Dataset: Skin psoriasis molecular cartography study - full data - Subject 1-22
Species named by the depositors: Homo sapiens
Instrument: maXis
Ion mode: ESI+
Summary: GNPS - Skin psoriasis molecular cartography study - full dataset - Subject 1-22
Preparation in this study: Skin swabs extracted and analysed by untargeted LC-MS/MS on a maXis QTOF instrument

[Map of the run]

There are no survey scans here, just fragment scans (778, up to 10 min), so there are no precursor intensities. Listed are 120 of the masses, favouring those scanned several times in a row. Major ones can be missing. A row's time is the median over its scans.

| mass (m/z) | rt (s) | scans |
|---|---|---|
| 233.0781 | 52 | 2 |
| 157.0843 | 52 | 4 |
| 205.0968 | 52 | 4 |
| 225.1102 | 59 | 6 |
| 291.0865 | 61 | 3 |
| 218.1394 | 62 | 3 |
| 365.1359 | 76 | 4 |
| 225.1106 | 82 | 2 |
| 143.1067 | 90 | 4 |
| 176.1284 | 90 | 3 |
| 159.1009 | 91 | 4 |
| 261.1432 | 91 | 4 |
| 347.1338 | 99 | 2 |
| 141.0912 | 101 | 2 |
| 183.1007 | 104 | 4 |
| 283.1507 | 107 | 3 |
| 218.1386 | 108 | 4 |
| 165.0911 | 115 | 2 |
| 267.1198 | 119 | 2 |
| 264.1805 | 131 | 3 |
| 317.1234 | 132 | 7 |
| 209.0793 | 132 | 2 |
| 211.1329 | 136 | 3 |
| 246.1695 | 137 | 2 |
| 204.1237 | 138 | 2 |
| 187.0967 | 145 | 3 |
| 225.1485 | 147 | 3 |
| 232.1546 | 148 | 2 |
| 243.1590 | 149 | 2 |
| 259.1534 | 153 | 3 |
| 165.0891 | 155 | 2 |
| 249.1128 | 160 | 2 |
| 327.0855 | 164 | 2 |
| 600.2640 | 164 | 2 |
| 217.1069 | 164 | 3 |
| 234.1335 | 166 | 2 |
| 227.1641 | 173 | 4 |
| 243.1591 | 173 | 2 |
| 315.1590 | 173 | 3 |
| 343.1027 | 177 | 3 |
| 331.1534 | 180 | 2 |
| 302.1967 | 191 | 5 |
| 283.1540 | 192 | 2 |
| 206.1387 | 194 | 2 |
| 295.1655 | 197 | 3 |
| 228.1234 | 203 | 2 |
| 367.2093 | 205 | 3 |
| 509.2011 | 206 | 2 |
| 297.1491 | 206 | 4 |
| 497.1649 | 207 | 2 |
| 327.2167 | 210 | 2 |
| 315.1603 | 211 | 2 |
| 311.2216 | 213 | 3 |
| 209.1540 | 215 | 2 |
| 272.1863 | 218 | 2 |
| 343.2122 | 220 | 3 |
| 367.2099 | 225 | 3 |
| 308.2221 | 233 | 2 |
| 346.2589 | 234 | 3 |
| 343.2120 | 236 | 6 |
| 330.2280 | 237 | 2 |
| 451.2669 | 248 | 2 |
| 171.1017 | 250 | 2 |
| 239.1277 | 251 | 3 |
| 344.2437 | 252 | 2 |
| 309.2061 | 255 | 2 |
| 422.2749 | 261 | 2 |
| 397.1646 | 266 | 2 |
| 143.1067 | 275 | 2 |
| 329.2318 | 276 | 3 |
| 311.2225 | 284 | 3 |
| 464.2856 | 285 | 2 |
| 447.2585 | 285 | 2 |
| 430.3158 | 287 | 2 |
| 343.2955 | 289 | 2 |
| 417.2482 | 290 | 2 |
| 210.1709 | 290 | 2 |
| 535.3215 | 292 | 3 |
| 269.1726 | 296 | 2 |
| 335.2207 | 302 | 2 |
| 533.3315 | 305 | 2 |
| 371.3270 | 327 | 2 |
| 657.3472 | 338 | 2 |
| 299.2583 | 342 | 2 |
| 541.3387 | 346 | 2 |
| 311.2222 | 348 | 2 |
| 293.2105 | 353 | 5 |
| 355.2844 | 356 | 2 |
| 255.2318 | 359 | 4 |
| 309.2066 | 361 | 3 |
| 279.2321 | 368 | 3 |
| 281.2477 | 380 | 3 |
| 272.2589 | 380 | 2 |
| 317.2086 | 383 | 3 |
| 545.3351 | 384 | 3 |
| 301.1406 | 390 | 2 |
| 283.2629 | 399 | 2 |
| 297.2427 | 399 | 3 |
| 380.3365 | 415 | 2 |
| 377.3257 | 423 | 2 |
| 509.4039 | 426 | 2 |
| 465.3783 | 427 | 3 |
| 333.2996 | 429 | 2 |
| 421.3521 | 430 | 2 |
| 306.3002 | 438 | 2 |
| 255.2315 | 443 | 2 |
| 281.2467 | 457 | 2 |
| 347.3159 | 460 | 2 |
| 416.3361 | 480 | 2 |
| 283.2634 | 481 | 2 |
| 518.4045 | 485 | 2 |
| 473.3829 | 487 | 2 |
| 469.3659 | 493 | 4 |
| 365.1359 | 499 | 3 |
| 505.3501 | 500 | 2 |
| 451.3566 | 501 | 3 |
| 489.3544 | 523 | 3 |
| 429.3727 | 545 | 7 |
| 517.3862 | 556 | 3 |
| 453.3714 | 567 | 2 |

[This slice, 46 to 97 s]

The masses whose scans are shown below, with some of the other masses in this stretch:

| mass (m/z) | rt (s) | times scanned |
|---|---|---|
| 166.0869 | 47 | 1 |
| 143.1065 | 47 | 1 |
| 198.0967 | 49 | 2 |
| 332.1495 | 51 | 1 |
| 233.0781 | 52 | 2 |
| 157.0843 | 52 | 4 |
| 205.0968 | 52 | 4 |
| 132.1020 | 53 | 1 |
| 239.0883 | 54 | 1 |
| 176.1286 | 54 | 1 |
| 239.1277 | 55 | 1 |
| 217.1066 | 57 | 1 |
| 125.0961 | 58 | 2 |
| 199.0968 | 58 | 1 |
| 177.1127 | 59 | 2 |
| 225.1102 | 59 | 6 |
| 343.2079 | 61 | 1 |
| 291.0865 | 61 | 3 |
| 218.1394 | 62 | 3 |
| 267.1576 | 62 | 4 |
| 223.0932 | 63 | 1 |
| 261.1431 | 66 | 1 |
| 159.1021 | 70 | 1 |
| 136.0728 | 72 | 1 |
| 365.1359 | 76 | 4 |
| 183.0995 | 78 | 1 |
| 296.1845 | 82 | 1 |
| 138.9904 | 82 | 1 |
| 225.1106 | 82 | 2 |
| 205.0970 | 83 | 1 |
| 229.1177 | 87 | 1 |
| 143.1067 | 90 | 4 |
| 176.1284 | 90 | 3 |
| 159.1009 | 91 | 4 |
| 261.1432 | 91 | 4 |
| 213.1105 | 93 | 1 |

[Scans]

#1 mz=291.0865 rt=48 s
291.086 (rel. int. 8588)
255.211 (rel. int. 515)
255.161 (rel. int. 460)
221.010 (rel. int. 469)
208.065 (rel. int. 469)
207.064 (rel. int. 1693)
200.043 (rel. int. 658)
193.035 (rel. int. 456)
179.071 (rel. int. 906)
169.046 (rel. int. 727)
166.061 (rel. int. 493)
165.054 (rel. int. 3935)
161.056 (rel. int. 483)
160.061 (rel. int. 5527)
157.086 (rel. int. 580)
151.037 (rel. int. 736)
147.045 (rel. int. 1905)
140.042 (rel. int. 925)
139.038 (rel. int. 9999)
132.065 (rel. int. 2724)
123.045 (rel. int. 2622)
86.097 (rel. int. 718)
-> Ion C15H15O6+, likely [M+H]+ of C15H14O6; structure open. Likely class: Flavonoids.
Assigned peaks: 123.045: C7H7O2+ (C8H8O4 lost) | 139.038: C7H7O3+ (C8H8O3 lost) | 165.054: C9H9O3+ (C6H6O3 lost) | 179.071: C10H11O3+ (C5H4O3 lost) | 207.064: C11H11O4+ (C4H4O2 lost) | 291.086: C15H15O6+ precursor
Possible structures for C15H14O6 [M+H]+ (probability): 25% epicatechin, Oc1cc(O)c2c(c1)OC(c1ccc(O)c(O)c1)C(O)C2 | 6% 3`,4,4`,5,7-Pentahydroxyflavan, Oc1cc(O)c2c(c1)OC(c1ccc(O)c(O)c1)CC2O | 3% O=C1C=CC(C2Oc3cc(O)cc(O)c3CC2O)CC1=O | 3% Mesquitol, Oc1ccc(C2Oc3c(ccc(O)c3O)CC2O)cc1O | 63% other

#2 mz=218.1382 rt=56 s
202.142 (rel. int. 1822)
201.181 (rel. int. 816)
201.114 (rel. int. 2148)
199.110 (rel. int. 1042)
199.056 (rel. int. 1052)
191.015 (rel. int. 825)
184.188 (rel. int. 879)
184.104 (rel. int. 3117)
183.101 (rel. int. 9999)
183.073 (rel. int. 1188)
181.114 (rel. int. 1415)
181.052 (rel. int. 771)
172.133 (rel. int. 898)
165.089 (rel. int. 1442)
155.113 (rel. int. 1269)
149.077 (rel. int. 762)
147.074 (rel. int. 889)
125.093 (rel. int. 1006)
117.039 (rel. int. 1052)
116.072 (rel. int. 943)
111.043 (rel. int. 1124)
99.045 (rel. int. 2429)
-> Ion formula C10H20NO4+; adduct and structure open.

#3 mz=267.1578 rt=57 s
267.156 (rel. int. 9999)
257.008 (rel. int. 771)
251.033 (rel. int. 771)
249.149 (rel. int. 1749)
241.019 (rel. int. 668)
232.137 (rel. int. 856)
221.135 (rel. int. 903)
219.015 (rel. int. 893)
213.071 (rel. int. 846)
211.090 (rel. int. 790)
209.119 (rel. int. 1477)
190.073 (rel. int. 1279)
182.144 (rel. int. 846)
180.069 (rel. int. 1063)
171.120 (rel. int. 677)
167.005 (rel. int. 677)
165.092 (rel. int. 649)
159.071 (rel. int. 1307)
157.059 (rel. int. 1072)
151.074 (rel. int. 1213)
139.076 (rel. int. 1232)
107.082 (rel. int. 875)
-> Losses from the precursor: H2O to 249.149.

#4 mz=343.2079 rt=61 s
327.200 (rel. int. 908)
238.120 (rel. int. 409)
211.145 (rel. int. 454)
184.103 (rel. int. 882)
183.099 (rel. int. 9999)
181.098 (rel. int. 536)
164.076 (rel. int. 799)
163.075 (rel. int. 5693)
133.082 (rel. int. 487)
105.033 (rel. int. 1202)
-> Ion formula C16H32NaO6+; adduct and structure open.
Assigned peaks: 105.033: C7H5O+ | 163.075: C10H11O2+ | 183.099: C8H16NaO3+ (C8H16O3 lost)

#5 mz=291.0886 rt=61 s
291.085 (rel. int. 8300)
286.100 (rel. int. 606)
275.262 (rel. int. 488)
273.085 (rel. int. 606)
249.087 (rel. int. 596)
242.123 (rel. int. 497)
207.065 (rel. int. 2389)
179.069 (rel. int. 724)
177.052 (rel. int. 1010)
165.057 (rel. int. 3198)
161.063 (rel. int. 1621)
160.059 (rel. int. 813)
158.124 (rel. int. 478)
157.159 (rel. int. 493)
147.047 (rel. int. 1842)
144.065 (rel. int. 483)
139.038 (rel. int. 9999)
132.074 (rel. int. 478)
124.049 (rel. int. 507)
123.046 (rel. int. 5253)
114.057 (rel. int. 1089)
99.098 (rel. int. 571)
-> Ion formula C15H15O6+; adduct and structure open. This scan alone may not settle the call.

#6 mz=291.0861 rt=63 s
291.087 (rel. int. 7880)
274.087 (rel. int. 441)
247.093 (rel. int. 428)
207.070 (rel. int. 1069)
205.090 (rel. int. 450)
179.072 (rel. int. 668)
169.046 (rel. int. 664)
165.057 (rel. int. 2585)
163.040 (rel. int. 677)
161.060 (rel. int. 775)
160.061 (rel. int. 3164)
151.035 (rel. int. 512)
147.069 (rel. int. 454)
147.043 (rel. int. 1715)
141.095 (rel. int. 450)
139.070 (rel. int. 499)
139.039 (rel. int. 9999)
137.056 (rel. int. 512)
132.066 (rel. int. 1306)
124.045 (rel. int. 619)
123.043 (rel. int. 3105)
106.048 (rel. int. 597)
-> Tentatively epicatechin, Oc1cc(O)c2c(c1)OC(c1ccc(O)c(O)c1)C(O)C2 or a related isomer (C15H14O6, [M+H]+). This scan alone may not settle the call.
Assigned peaks: 123.043: C7H7O2+ (C8H8O4 lost) | 139.039: C7H7O3+ (C8H8O3 lost) | 147.043: C9H7O2+ (C6H8O4 lost) | 161.060: C10H9O2+ (C5H6O4 lost) | 291.087: C15H15O6+ precursor
Possible structures for C15H14O6 [M+H]+ (probability): 32% epicatechin, Oc1cc(O)c2c(c1)OC(c1ccc(O)c(O)c1)C(O)C2 | 7% 2-(2,3-dihydroxyphenyl)-3,4-dihydro-2H-chromene-3,5,7-triol, Oc1cc(O)c2c(c1)OC(c1cccc(O)c1O)C(O)C2 | 7% O=C1C=CC(C2Oc3cc(O)cc(O)c3CC2O)CC1=O | 54% other

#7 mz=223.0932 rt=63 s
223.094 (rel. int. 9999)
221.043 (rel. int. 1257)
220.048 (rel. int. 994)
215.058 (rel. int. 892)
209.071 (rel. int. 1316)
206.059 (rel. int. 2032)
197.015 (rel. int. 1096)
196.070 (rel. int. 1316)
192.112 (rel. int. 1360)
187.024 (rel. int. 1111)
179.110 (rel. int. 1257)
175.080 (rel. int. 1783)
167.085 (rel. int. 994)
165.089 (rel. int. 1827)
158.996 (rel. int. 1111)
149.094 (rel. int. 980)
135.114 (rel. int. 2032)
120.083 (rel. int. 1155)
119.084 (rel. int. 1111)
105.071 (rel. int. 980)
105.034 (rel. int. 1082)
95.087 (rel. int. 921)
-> Tentative composition C10H16NaO4+. Another ion of the same compound would help confirm this.

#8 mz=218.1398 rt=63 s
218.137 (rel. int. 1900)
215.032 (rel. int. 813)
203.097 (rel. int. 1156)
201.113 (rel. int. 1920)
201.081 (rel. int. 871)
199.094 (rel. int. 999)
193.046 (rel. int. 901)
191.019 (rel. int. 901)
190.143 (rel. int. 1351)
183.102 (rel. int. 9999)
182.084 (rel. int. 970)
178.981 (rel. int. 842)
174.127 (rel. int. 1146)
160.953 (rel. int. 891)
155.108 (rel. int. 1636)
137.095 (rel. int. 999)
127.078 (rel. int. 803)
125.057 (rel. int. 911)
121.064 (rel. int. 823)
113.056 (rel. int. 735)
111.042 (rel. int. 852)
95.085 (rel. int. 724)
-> Tentative composition C10H20NO4+.
Assigned peaks: 95.085: C7H11+ (C3H9NO4 lost) | 121.064: C8H9O+ | 183.102: C10H15O3+ (H2O + NH3 lost) | 190.143: C9H20NO3+ (CO lost) | 201.113: C10H17O4+ (NH3 lost) | 218.137: C10H20NO4+ precursor

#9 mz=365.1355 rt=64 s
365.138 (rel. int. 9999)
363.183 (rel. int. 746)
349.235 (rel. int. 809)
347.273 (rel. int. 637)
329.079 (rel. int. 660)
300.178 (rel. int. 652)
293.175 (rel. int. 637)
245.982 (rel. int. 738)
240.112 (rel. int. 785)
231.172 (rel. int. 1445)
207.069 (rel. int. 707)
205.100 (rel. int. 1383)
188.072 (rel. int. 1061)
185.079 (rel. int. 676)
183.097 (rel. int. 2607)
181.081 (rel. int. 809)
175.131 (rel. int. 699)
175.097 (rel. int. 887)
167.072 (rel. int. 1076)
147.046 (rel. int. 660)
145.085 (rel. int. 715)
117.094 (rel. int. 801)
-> Tentative composition C20H22NaO5+. Another ion of the same compound would help confirm this.

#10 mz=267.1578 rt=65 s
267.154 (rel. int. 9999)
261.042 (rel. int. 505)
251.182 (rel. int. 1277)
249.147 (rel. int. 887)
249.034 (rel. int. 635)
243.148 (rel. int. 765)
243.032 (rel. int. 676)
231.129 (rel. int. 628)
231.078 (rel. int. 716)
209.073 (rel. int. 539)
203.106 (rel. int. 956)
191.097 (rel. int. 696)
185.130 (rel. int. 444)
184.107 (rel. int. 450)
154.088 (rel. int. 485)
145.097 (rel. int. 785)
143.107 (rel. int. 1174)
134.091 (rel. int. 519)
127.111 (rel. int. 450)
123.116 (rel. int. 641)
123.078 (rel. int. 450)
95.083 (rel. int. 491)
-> Tentative composition C13H24NaO4+. This scan alone may not settle the call.

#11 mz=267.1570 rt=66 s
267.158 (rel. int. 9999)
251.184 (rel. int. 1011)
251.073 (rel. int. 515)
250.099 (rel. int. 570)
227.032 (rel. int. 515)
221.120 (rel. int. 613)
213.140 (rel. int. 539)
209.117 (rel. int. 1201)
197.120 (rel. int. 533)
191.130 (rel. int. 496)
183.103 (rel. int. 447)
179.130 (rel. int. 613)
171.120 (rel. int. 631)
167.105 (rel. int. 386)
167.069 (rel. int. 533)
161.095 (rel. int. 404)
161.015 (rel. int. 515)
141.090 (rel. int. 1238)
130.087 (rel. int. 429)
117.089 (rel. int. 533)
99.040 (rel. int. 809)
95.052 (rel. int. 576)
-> Tentative composition C15H23O4+. This scan alone may not settle the call.

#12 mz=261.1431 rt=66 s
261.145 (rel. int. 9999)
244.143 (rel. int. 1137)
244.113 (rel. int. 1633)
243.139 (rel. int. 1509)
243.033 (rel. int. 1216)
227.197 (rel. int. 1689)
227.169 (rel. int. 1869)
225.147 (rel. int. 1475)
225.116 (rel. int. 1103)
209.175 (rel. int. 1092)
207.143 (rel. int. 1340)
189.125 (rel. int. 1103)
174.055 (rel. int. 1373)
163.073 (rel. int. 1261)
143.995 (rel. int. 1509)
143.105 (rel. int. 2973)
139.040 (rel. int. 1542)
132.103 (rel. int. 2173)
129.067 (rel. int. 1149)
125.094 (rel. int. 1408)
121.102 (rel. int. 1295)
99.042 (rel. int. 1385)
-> Ion formula C11H21N2O5+; adduct and structure open. This scan alone may not settle the call.

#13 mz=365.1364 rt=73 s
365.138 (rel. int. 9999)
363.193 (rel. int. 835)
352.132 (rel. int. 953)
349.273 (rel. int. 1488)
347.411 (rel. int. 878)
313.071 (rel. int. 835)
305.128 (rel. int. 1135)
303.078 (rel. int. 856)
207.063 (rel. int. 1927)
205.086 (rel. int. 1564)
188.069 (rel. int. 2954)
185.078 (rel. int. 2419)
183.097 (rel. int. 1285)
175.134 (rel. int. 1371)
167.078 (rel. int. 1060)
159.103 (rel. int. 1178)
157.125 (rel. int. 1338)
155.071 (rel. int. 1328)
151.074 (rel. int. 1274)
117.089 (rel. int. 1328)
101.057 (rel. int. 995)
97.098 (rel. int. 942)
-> Ion formula C20H22NaO5+; adduct and structure open. Another ion of the same compound would help confirm this.

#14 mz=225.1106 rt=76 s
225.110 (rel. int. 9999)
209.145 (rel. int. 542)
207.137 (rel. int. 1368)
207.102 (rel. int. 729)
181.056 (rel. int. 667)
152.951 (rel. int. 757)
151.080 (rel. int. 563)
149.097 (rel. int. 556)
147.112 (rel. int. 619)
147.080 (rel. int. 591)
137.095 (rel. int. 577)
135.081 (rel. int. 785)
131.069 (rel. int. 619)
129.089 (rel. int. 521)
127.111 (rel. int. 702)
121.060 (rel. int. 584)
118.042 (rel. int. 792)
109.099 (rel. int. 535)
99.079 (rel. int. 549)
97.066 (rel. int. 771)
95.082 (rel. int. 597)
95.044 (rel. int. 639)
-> Tentative composition C10H18NaO4+. This scan alone may not settle the call.

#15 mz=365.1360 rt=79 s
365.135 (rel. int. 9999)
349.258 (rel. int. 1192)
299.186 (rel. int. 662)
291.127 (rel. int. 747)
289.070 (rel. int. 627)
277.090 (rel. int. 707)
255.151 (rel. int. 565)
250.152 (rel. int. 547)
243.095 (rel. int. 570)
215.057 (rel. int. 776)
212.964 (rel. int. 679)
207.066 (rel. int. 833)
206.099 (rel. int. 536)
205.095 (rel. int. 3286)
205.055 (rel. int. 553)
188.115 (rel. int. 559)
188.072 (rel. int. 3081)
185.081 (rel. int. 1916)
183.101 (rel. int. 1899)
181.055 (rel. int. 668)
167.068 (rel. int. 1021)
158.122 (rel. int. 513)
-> Ion formula C20H22NaO5+; adduct and structure open. Another ion of the same compound would help confirm this.

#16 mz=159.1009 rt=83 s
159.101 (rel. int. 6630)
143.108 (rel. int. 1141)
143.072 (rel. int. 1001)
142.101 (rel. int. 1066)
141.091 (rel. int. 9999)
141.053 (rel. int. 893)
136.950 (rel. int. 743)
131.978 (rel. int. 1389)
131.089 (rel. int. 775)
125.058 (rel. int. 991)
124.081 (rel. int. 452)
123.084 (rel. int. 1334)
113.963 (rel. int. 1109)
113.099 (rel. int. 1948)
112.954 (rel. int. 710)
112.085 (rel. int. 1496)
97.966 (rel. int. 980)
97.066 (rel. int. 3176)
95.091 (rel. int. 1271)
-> Ion C8H15O3+, likely [M+H]+ of C8H14O3; structure open.

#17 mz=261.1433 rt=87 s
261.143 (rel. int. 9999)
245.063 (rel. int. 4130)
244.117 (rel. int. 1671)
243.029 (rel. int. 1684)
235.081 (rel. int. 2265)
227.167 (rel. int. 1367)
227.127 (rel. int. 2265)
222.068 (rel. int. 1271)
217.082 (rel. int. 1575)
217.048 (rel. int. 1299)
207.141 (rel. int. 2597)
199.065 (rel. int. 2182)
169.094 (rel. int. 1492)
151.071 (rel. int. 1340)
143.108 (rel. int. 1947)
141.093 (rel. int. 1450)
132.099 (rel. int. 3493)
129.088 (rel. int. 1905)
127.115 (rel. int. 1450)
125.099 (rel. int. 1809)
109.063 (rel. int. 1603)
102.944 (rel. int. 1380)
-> Ion formula C11H21N2O5+; adduct and structure open. This scan alone may not settle the call.

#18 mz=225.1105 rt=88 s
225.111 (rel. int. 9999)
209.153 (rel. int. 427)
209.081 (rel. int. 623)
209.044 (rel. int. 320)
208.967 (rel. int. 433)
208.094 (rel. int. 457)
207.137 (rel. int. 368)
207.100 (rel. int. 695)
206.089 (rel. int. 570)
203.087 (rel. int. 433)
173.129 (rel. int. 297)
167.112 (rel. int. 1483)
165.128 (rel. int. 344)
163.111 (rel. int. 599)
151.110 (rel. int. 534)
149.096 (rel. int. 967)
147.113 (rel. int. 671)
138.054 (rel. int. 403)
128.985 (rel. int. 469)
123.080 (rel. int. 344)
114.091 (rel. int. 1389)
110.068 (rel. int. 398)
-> Tentative composition C10H18NaO4+. This scan alone may not settle the call.

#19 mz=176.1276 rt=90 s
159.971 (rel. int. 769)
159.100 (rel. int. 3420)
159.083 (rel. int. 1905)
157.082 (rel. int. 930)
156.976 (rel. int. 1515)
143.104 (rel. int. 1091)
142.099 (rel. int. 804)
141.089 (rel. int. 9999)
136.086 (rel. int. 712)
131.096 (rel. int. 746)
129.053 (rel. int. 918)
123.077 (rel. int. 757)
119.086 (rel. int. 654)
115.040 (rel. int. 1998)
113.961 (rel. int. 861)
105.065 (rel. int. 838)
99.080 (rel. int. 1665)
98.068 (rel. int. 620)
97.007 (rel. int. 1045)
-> Appears at about the same time as scan 16, and the two masses fit one molecule, C8H14O3, as [M+H]+ there and [M+NH4]+ here. So this ion is probably C8H18NO3+.

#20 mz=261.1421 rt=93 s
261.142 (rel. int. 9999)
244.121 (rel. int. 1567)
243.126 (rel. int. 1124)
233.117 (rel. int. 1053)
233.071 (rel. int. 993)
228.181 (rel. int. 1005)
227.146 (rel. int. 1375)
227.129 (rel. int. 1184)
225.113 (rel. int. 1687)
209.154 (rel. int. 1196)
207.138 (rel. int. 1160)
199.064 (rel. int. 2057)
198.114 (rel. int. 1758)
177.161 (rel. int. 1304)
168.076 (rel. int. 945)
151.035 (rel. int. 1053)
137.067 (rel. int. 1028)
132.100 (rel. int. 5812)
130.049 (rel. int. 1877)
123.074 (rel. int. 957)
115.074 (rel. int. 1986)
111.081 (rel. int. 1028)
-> Tentative composition C11H21N2O5+. This scan alone may not settle the call.

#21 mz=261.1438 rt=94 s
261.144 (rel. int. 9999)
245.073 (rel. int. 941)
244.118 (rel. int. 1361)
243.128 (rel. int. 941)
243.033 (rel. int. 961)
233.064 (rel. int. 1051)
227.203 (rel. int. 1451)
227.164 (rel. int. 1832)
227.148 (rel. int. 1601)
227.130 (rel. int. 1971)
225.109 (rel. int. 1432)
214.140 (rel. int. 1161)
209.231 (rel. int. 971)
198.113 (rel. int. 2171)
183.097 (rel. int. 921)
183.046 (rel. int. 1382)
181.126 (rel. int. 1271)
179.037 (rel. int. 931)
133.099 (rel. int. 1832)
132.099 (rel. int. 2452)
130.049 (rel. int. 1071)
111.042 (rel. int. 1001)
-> Tentative composition C11H21N2O5+. This scan alone may not settle the call.

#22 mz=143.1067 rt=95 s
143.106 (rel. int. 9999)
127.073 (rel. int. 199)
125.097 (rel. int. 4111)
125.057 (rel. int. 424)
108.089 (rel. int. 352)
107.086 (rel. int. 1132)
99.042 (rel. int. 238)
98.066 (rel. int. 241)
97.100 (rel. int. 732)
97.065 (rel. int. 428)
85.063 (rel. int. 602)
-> Ion C8H15O2+, likely [M+H]+ of C8H14O2; structure open. This scan alone may not settle the call.
Assigned peaks: 97.065: C6H9O+ (C2H6O lost) | 107.086: C8H11+ (2 H2O lost) | 125.097: C8H13O+ (H2O lost) | 143.106: C8H15O2+ precursor
Possible structures for C8H14O2 [M+H]+ (probability): 20% CCCC1CCCC(=O)O1 | 4% 2-hydroxy-2,5,5-trimethylcyclopentan-1-one, CC1(C)CCC(C)(O)C1=O | 3% gamma-Octanolactone, CCCCC1CCC(=O)O1 | 3% 3,6-Octanedione, CCC(=O)CCC(=O)CC | 70% other

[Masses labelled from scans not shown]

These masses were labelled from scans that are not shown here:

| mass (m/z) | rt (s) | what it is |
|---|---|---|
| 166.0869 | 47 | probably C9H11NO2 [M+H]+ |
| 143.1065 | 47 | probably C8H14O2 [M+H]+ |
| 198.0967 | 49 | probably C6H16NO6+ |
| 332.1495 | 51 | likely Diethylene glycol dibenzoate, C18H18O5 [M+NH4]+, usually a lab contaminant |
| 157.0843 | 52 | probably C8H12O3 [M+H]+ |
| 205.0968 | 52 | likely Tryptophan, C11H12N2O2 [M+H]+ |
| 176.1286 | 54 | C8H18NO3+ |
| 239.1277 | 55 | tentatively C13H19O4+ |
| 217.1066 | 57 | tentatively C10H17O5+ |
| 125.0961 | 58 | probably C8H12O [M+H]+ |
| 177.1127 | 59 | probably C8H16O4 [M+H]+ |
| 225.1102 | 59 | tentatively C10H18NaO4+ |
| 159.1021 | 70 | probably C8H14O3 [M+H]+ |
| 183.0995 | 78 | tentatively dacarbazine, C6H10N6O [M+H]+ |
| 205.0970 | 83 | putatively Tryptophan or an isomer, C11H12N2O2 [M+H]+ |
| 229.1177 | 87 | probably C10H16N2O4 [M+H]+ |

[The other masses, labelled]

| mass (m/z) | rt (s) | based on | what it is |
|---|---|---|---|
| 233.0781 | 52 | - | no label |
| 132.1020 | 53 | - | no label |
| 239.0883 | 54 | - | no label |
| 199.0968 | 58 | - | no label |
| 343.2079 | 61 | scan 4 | C16H32NaO6+ |
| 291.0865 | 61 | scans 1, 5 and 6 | tentatively epicatechin or an isomer, C15H14O6 [M+H]+ |
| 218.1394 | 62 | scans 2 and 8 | probably C10H20NO4+ |
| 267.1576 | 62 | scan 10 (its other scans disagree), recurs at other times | tentatively C13H24NaO4+ (perhaps background, or a peak's tail) |
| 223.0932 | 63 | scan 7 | tentatively C10H16NaO4+ |
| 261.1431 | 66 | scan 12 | probably C11H21N2O5+ |
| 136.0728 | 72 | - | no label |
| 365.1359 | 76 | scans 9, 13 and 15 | tentatively C20H22NaO5+ |
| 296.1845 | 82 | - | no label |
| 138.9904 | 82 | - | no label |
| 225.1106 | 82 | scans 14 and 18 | tentatively C10H18NaO4+ |
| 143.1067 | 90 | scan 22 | probably C8H14O2 [M+H]+ |
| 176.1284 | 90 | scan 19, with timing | probably [M+NH4]+ of the molecule that gives 159.1009 (C8H14O3) |
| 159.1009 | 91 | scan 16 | probably C8H14O3 [M+H]+ |
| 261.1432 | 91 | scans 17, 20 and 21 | probably C11H21N2O5+ |
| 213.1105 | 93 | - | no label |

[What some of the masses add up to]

- At 91 s, 2 masses probably come from one molecule, C8H14O3: 159.1009 [M+H]+ and 176.1284 [M+NH4]+.